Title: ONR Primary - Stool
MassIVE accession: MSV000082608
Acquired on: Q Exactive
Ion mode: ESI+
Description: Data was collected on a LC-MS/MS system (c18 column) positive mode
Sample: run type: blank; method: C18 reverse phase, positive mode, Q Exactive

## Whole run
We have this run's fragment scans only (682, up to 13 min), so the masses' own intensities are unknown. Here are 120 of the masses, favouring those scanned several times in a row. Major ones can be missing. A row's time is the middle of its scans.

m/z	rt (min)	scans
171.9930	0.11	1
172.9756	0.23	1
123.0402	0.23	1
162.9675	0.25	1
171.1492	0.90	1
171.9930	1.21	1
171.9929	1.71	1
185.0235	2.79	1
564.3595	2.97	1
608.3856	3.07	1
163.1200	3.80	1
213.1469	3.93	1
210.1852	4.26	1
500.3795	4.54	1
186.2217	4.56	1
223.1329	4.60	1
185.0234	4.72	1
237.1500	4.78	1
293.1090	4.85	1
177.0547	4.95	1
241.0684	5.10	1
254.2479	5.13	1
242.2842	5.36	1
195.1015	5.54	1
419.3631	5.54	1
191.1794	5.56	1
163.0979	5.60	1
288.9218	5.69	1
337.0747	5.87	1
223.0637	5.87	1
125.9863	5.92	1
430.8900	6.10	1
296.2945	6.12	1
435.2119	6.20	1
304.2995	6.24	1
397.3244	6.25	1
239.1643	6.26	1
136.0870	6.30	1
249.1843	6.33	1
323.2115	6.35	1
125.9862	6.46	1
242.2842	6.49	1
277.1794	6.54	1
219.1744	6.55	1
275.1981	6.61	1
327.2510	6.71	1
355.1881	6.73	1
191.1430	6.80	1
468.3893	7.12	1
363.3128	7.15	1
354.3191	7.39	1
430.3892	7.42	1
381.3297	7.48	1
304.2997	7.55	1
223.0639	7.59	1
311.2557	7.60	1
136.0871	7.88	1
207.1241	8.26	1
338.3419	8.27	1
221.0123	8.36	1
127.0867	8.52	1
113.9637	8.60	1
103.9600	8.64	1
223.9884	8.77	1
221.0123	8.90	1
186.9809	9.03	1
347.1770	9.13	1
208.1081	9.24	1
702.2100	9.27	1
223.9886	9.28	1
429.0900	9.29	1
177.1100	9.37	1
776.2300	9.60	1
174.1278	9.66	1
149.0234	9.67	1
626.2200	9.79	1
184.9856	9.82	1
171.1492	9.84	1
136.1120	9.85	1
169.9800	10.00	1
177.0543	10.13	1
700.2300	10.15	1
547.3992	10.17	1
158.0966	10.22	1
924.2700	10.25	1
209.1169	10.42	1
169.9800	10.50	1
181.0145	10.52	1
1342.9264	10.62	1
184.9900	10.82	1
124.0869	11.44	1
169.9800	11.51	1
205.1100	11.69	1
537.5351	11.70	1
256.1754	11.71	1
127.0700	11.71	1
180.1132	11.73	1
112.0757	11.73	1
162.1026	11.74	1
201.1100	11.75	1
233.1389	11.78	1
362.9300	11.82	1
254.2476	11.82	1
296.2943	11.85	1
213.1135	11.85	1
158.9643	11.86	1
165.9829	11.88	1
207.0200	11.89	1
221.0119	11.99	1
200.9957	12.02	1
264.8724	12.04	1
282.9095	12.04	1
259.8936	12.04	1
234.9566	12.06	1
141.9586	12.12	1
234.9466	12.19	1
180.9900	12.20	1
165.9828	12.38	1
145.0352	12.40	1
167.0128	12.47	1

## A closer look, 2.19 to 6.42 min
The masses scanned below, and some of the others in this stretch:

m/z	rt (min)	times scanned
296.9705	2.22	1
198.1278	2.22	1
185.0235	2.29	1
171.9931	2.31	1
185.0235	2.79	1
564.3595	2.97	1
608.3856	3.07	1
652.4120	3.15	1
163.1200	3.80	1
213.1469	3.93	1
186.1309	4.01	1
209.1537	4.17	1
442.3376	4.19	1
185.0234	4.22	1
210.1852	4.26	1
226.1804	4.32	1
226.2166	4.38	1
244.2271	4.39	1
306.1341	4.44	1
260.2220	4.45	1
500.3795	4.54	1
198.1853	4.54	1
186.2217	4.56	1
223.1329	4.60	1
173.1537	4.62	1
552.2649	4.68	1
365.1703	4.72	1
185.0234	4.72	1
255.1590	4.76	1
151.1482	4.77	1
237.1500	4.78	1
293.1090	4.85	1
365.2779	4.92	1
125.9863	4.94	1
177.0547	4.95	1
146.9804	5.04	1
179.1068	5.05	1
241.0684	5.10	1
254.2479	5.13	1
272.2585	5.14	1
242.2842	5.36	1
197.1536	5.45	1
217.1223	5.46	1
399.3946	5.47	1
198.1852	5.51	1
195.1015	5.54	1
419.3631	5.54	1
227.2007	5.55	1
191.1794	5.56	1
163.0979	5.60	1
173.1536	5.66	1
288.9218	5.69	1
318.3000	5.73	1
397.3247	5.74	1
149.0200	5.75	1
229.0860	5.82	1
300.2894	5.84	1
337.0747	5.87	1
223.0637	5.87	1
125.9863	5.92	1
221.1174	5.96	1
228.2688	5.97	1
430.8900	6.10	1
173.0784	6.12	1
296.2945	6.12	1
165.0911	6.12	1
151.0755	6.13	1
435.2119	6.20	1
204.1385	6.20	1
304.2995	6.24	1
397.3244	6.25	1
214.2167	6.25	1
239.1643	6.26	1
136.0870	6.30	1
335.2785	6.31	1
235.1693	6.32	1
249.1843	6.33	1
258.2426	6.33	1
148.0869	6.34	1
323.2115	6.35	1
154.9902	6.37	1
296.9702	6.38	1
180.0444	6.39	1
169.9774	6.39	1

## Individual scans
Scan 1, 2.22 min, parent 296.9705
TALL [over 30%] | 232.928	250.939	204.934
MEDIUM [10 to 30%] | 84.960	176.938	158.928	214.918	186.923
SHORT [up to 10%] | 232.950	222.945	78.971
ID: Reads as inorganic or metal-containing ion. Confidence 0.80.

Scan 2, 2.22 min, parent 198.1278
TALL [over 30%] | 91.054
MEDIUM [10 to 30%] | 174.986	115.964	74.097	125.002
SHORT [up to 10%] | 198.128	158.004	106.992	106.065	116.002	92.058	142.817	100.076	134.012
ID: Ion formula probably C14H16N+. The call may need more than this one scan. Confidence 0.77.
Peak formulas, by exact mass: 91.054: C7H7+; 198.128: precursor

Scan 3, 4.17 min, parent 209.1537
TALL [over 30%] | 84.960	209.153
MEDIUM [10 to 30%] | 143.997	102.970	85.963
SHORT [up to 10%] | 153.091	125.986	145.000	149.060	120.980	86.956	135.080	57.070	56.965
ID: Ion formula probably C13H21O2+. Another ion of the same compound would help confirm this. Some main peaks are unassigned, so the spectrum may be mixed.

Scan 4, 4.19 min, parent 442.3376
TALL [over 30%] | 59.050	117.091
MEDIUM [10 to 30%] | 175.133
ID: Likely PPG (7), CC(O)COC(C)COC(C)COC(C)COC(C)COC(C)COC(C)CO (C21H44O8, [M+NH4]+). Confidence 0.85.
Peak formulas, by exact mass: 59.050: C3H7O+; 117.091: C6H13O2+; 175.133: C9H19O3+
Possible structures for C21H44O8 [M+NH4]+ (probability): PPG (7), CC(O)COC(C)COC(C)COC(C)COC(C)COC(C)COC(C)CO (0.85); CC(O)COCC(C)OCC(C)OCC(C)OCC(C)OCC(C)OCC(C)O (0.03); none of these (0.12)

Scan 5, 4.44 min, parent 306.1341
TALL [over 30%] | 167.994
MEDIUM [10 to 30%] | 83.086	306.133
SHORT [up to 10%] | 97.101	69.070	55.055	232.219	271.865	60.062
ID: Ion formula probably C17H24NS2+. Confidence 0.51.
Peak formulas, by exact mass: 55.055: C4H7+; 69.070: C5H9+; 83.086: C6H11+; 97.101: C7H13+; 167.994: C7H6NS2+; 306.133: precursor

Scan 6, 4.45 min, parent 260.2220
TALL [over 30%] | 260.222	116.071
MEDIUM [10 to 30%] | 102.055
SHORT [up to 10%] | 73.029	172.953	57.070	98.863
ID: Ion C14H30NO3+, likely [M+H]+ of C14H29NO3; structure open. Confidence 0.89.
Peak formulas, by exact mass: 57.070: C4H9+; 73.029: C3H5O2+; 102.055: C4H8NO2+; 116.071: C5H10NO2+; 260.222: precursor

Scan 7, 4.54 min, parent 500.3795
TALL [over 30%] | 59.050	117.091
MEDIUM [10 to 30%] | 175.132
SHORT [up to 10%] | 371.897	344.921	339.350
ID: Likely PPG (8), CC(O)COC(C)COC(C)COC(C)COC(C)COC(C)COC(C)COC(C)CO (C24H50O9, [M+NH4]+). Confidence 0.71. Likely class: Organooxygen compounds.
Peak formulas, by exact mass: 59.050: C3H7O+; 117.091: C6H13O2+; 175.132: C9H19O3+
Possible structures for C24H50O9 [M+NH4]+ (probability): PPG (8), CC(O)COC(C)COC(C)COC(C)COC(C)COC(C)COC(C)COC(C)CO (0.71); CC(O)COC(C)COC(C)COC(C)COCC(C)OCC(C)OCC(C)OCC(C)O (0.06); none of these (0.23)

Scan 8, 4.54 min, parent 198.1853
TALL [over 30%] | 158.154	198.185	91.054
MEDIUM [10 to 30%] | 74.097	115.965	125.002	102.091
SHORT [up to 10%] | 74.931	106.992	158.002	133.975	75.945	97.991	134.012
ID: Ion formula probably C12H24NO+. The call may need more than this one scan. Confidence 0.75.
Peak formulas, by exact mass: 74.097: C4H12N+; 91.054: C7H7+; 102.091: C5H12NO+ (loss of C7H12); 158.154: C9H20NO+ (loss of C3H4); 198.185: precursor

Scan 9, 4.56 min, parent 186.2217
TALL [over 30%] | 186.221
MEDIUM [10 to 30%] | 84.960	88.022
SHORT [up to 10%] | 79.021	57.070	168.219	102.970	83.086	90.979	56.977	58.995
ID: Ion formula probably C12H28N+.

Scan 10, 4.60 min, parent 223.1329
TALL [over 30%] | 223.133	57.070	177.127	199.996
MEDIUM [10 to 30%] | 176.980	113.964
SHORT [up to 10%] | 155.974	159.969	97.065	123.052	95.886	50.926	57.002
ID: Ion C13H19O3+, likely [M+H]+ of C13H18O3; structure open.

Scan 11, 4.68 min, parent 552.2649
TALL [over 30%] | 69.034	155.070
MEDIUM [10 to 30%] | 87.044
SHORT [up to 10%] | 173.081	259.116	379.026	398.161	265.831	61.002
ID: Likely CC(O)CC(=O)OC(C)CC(=O)OC(C)CC(=O)OC(C)CC(=O)OC(C)CC(=O)OC(C)CC(=O)O (C24H38O13, [M+NH4]+). Confidence 0.78. Likely class: Carboxylic acids and derivatives.
Peak formulas, by exact mass: 69.034: C4H5O+; 87.044: C4H7O2+; 155.070: C8H11O3+; 173.081: C8H13O4+; 259.116: C12H19O6+
Possible structures for C24H38O13 [M+NH4]+ (probability): CC(O)CC(=O)OC(C)CC(=O)OC(C)CC(=O)OC(C)CC(=O)OC(C)CC(=O)OC(C)CC(=O)O (0.78); none of these (0.22)

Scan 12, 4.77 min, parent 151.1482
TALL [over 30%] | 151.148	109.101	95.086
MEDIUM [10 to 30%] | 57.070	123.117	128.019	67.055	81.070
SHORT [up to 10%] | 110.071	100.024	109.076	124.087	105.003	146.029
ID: The ion is C11H19+. Confidence 1.00.
Peak formulas, by exact mass: 57.070: C4H9+ (loss of C7H10); 67.055: C5H7+ (loss of C6H12); 81.070: C6H9+ (loss of C5H10); 95.086: C7H11+ (loss of C4H8); 109.101: C8H13+ (loss of C3H6); 123.117: C9H15+ (loss of C2H4); 151.148: precursor

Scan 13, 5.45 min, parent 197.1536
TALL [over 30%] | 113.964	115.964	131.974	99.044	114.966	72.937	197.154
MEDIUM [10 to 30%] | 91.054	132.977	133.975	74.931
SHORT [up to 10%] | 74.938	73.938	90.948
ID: Reads as inorganic or metal-containing ion. Confidence 0.80.

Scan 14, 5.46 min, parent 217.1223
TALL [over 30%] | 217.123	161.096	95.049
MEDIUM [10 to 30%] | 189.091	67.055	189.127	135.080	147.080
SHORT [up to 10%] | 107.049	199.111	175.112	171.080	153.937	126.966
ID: The ion is C14H17O2+. Confidence 0.99.
Peak formulas, by exact mass: 67.055: C5H7+; 95.049: C6H7O+; 107.049: C7H7O+; 135.080: C9H11O+ (loss of C5H6O); 147.080: C10H11O+ (loss of C4H6O); 161.096: C11H13O+ (loss of C3H4O); 171.080: C12H11O+ (loss of C2H6O); 175.112: C12H15O+ (loss of C2H2O); 189.091: C12H13O2+ (loss of C2H4); 189.127: C13H17O+ (loss of CO); 199.111: C14H15O+ (loss of H2O); 217.123: precursor

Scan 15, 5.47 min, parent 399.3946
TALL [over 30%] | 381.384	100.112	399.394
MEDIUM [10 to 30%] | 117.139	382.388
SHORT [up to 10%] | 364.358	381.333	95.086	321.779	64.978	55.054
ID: Ion C24H51N2O2+, likely [M+H]+ of C24H50N2O2; structure open. Confidence 0.99.
Peak formulas, by exact mass: 100.112: C6H14N+; 117.139: C6H17N2+; 364.358: C24H46NO+ (loss of H2O + NH3); 381.384: C24H49N2O+ (loss of H2O); 399.394: precursor

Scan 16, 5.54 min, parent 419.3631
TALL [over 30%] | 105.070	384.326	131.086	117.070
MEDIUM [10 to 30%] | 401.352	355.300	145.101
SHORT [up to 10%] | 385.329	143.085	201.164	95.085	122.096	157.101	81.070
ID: Ion C26H47N2O2+, likely [M+H]+ of C26H46N2O2; structure open. Confidence 0.85.
Peak formulas, by exact mass: 95.085: C7H11+; 105.070: C8H9+; 117.070: C9H9+; 131.086: C10H11+; 143.085: C11H11+; 145.101: C11H13+; 201.164: C15H21+; 355.300: C25H39O+; 384.326: C26H42NO+ (loss of H2O + NH3); 401.352: C26H45N2O+ (loss of H2O)

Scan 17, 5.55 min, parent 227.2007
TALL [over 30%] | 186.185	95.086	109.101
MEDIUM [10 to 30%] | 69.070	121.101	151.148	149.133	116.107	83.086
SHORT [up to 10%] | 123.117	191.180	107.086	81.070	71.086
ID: Ion C14H27O2+, likely [M+H]+ of C14H26O2; structure open. Confidence 0.91.
Peak formulas, by exact mass: 69.070: C5H9+; 71.086: C5H11+; 81.070: C6H9+; 83.086: C6H11+; 95.086: C7H11+; 107.086: C8H11+; 109.101: C8H13+; 121.101: C9H13+; 123.117: C9H15+; 149.133: C11H17+; 151.148: C11H19+ (loss of C3H8O2); 191.180: C14H23+ (loss of 2 H2O)

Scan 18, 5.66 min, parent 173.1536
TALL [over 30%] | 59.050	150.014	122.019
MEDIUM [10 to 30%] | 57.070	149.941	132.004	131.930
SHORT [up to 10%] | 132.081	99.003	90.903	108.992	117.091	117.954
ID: Tentatively Heptanal propyleneglycol acetal, CCCCCCC1OCC(C)O1 (C10H20O2, [M+H]+).

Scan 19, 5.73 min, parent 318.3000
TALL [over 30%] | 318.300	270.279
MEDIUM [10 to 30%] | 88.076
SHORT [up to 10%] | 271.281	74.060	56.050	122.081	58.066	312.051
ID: Tentatively N,N-bis(2-hydroxyethyl)tetradecan-1-amine oxide, CCCCCCCCCCCCCC[N+]([O-])(CCO)CCO or a related isomer (C18H39NO3, [M+H]+). Confidence 0.68.
Peak formulas, by exact mass: 56.050: C3H6N+; 58.066: C3H8N+; 74.060: C3H8NO+; 88.076: C4H10NO+; 122.081: C4H12NO3+; 270.279: C17H36NO+ (loss of CH4O2); 318.300: precursor

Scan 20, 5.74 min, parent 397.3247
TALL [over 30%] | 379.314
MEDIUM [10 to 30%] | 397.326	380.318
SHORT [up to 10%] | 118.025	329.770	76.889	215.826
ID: Losses from the precursor: H2O to 379.314. Formula candidates: C23H45N2OS+, score 0.14. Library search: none.

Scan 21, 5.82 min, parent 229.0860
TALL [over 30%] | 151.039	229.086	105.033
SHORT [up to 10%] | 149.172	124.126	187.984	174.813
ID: Tentatively oxybenzone, COc1ccc(C(=O)c2ccccc2)c(O)c1 (C14H12O3, [M+H]+). Confidence 0.61.
Peak formulas, by exact mass: 105.033: C7H5O+; 151.039: C8H7O3+ (loss of C6H6); 229.086: precursor
Possible structures for C14H12O3 [M+H]+ (probability): oxybenzone, COc1ccc(C(=O)c2ccccc2)c(O)c1 (0.61); (2,6-dihydroxy-4-methylphenyl)-phenylmethanone, Cc1cc(O)c(C(=O)c2ccccc2)c(O)c1 (0.05); (2-hydroxy-5-methoxyphenyl)-phenylmethanone, COc1ccc(O)c(C(=O)c2ccccc2)c1 (0.05); none of these (0.29)

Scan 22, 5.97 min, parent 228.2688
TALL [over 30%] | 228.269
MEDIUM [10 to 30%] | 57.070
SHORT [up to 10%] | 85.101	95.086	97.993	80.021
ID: The ion is C15H34N+. Confidence 1.00.
Peak formulas, by exact mass: 57.070: C4H9+; 85.101: C6H13+; 228.269: precursor

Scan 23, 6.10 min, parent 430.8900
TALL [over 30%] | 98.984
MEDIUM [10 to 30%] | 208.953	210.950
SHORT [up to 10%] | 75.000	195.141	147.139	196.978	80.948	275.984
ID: Reads as inorganic or metal-containing ion. Confidence 0.80.

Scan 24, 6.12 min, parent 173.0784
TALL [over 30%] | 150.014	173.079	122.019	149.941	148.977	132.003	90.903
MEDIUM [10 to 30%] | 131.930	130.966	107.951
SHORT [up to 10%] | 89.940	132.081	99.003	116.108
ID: Ion formula probably C6H14NaO4+. The call may need more than this one scan. Some main peaks are unassigned, so the spectrum may be mixed.

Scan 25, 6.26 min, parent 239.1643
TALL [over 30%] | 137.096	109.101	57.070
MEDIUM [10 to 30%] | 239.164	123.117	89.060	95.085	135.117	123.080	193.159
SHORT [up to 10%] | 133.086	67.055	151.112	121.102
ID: The ion is C14H23O3+. Confidence 1.00.
Peak formulas, by exact mass: 57.070: C4H9+; 67.055: C5H7+; 95.085: C7H11+; 109.101: C8H13+; 121.102: C9H13+; 123.080: C8H11O+; 123.117: C9H15+; 135.117: C10H15+; 137.096: C9H13O+; 151.112: C10H15O+ (loss of C4H8O2); 193.159: C13H21O+ (loss of CH2O2); 239.164: precursor

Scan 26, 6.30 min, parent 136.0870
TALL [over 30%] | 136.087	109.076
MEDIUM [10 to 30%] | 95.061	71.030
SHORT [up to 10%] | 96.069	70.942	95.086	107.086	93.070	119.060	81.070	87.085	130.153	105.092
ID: The ion is C7H10N3+. Confidence 1.00.
Peak formulas, by exact mass: 81.070: C6H9+ (loss of CHN3); 95.061: C5H7N2+ (loss of C2H3N); 109.076: C6H9N2+ (loss of HCN); 119.060: C7H7N2+ (loss of NH3); 136.087: precursor

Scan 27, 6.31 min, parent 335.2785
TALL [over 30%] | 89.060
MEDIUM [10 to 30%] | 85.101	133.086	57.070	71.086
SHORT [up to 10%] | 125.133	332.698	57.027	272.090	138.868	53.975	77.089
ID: Tentatively 2-[2-[2-(2-decoxyethoxy)ethoxy]ethoxy]ethanol, CCCCCCCCCCOCCOCCOCCOCCO or a related isomer (C18H38O5, [M+H]+). Confidence 0.67.
Peak formulas, by exact mass: 57.070: C4H9+; 71.086: C5H11+; 85.101: C6H13+; 125.133: C9H17+

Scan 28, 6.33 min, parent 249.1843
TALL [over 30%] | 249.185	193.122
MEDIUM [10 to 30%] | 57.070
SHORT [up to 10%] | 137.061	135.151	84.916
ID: Likely 3',5'-Bis(tert-butyl)-4'-hydroxyacetophenone, CC(=O)c1cc(C(C)(C)C)c(O)c(C(C)(C)C)c1 (C16H24O2, [M+H]+). Confidence 0.76.
Peak formulas, by exact mass: 57.070: C4H9+ (piece *C(C)(C)C); 193.122: C12H17O2+ (piece *c1cc(C(C)=O)cc(C(C)(C)C)c1O); 249.185: precursor
Possible structures for C16H24O2 [M+H]+ (probability): 3',5'-Bis(tert-butyl)-4'-hydroxyacetophenone, CC(=O)c1cc(C(C)(C)C)c(O)c(C(C)(C)C)c1 (0.76); 1-(3,5-ditert-butyl-2-hydroxyphenyl)ethanone, CC(=O)c1cc(C(C)(C)C)cc(C(C)(C)C)c1O (0.03); 7-tert-butyl-2,2,8-trimethyl-3,4-dihydrochromen-6-ol, Cc1c2c(cc(O)c1C(C)(C)C)CCC(C)(C)O2 (0.03); none of these (0.18)

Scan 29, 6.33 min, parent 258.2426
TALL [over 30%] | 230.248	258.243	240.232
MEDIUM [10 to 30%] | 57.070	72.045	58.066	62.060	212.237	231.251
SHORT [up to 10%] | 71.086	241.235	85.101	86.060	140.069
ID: Ion C15H32NO2+, likely [M+H]+ of C15H31NO2; structure open. Confidence 0.93.
Peak formulas, by exact mass: 57.070: C4H9+; 58.066: C3H8N+; 62.060: C2H8NO+; 71.086: C5H11+; 72.045: C3H6NO+; 212.237: C14H30N+ (loss of CH2O2); 230.248: C14H32NO+ (loss of CO); 240.232: C15H30NO+ (loss of H2O); 258.243: precursor
Possible structures for C15H31NO2 [M+H]+ (probability): CCCCCCCCCCCCN(C=O)CCO (in silico) (0.20); none of these (0.80)

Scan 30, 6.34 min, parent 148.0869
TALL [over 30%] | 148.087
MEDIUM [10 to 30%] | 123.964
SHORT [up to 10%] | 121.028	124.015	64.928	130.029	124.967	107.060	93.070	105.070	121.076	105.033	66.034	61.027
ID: Ion formula probably C8H10N3+.

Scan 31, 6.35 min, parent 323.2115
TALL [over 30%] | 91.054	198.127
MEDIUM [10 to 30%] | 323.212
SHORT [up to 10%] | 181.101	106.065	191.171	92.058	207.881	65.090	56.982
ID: Ion C21H27N2O+, likely [M+H]+ of C21H26N2O; structure open. Confidence 0.99. Likely class: Benzene and substituted derivatives.
Peak formulas, by exact mass: 91.054: C7H7+; 181.101: C14H13+; 198.127: C14H16N+; 323.212: precursor
Possible structures for C21H26N2O [M+H]+ (probability): 3-Cyclohexyl-1,1-dibenzylurea, O=C(NC1CCCCC1)N(Cc1ccccc1)Cc1ccccc1 (0.35); none of these (0.65)

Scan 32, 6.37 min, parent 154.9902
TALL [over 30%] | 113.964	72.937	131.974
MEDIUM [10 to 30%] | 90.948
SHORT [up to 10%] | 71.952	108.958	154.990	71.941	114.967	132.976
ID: Reads as inorganic or metal-containing ion. Confidence 0.80.

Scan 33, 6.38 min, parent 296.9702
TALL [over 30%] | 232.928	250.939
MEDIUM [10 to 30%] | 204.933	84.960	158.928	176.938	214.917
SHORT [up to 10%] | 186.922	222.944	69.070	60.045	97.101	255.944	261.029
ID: Reads as inorganic or metal-containing ion. Confidence 0.80.

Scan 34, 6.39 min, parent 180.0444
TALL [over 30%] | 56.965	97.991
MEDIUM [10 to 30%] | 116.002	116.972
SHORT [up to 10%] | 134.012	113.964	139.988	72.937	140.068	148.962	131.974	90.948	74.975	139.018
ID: Probably not a sample metabolite as such: calcium adduct ion, CaC6H10N3O+. Confidence 0.94.

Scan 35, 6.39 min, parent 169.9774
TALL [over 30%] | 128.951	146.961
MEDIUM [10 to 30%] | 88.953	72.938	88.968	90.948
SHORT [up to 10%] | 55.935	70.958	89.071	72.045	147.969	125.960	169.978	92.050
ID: Reads as inorganic or metal-containing ion. Confidence 0.80.

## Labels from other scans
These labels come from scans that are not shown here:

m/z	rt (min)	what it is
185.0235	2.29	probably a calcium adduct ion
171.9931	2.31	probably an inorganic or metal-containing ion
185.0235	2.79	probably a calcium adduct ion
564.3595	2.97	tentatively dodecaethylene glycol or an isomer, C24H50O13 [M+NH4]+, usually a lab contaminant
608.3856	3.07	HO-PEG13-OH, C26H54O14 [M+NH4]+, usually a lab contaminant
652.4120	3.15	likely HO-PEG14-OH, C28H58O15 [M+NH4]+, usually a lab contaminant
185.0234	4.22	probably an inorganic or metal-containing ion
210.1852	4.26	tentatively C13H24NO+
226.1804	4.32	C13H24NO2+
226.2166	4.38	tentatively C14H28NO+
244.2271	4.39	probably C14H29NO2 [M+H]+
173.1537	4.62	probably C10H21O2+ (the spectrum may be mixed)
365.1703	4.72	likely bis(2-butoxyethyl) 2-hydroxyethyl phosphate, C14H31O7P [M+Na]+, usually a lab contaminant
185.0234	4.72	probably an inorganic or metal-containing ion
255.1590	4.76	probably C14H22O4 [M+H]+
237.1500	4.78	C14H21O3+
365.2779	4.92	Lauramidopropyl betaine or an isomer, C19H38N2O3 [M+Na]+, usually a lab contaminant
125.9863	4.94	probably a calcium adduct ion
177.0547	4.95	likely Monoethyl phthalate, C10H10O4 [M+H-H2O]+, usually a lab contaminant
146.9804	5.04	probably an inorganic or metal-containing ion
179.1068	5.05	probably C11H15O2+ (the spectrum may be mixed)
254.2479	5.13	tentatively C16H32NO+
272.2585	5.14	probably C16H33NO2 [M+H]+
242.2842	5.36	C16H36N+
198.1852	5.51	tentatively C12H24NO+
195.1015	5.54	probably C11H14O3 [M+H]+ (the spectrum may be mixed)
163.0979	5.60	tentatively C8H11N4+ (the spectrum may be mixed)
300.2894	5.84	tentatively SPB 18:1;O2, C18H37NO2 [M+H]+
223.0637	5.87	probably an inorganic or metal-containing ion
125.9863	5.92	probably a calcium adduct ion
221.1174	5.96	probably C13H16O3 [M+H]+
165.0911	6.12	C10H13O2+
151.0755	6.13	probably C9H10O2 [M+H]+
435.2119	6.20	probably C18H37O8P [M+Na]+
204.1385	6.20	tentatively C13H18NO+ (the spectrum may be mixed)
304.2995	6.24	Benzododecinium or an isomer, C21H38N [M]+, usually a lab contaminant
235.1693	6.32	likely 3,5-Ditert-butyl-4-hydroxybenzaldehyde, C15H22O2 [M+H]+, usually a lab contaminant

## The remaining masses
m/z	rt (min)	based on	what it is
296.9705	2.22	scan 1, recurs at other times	probably an inorganic or metal-containing ion (perhaps background, or a peak's tail)
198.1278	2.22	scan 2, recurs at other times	tentatively C14H16N+ (perhaps background, or a peak's tail)
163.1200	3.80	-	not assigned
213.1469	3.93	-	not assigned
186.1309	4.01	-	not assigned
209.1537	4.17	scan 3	tentatively C13H21O2+ (the spectrum may be mixed)
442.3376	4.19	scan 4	likely PPG (7), C21H44O8 [M+NH4]+, usually a lab contaminant
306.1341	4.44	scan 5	tentatively C17H24NS2+
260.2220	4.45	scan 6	probably C14H29NO3 [M+H]+
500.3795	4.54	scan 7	likely PPG (8), C24H50O9 [M+NH4]+, usually a lab contaminant
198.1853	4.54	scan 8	tentatively C12H24NO+
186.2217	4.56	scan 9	tentatively C12H28N+
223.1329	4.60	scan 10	probably C13H18O3 [M+H]+
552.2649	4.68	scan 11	likely CC(O)CC(=O)OC(C)CC(=O)OC(C)CC(=O)OC(C)CC(=O)OC(C)CC(=O)OC(C)CC(=O)O, C24H38O13 [M+NH4]+, usually a lab contaminant
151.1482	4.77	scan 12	C11H19+
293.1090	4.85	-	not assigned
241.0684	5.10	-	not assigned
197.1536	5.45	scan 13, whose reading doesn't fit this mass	not assigned
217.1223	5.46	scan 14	C14H17O2+
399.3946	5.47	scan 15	probably C24H50N2O2 [M+H]+
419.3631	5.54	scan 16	probably C26H46N2O2 [M+H]+
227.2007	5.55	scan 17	probably C14H26O2 [M+H]+
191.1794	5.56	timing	probably [M+H-2H2O]+ of the molecule that gives 227.2007 (C14H26O2)
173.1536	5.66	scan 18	tentatively Heptanal propyleneglycol acetal, C10H20O2 [M+H]+
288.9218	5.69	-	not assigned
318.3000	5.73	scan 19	tentatively N,N-bis(2-hydroxyethyl)tetradecan-1-amine oxide or an isomer, C18H39NO3 [M+H]+, usually a lab contaminant
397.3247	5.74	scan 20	not assigned
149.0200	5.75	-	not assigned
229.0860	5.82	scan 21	tentatively oxybenzone, C14H12O3 [M+H]+
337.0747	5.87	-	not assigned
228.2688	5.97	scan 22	C15H34N+
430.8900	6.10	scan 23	probably an inorganic or metal-containing ion
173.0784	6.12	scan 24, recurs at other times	tentatively C6H14NaO4+ (the spectrum may be mixed) (perhaps background, or a peak's tail)
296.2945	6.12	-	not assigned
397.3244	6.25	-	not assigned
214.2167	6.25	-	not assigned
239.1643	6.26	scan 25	C14H23O3+
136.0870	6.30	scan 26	C7H10N3+
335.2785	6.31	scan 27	tentatively 2-[2-[2-(2-decoxyethoxy)ethoxy]ethoxy]ethanol or an isomer, C18H38O5 [M+H]+, usually a lab contaminant
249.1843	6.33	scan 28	likely 3',5'-Bis(tert-butyl)-4'-hydroxyacetophenone, C16H24O2 [M+H]+, usually a lab contaminant
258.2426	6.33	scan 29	probably C15H31NO2 [M+H]+
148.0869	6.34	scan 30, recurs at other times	tentatively C8H10N3+ (perhaps background, or a peak's tail)
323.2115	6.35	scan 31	probably C21H26N2O [M+H]+
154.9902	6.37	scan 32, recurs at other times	probably an inorganic or metal-containing ion (perhaps background, or a peak's tail)
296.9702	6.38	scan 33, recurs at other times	probably an inorganic or metal-containing ion (perhaps background, or a peak's tail)
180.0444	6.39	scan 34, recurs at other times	probably a calcium adduct ion (perhaps background, or a peak's tail)
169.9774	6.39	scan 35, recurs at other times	probably an inorganic or metal-containing ion (perhaps background, or a peak's tail)

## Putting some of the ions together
- At 5.55 min, 2 masses probably come from one molecule, C14H26O2: 227.2007 [M+H]+ and 191.1794 [M+H-2H2O]+.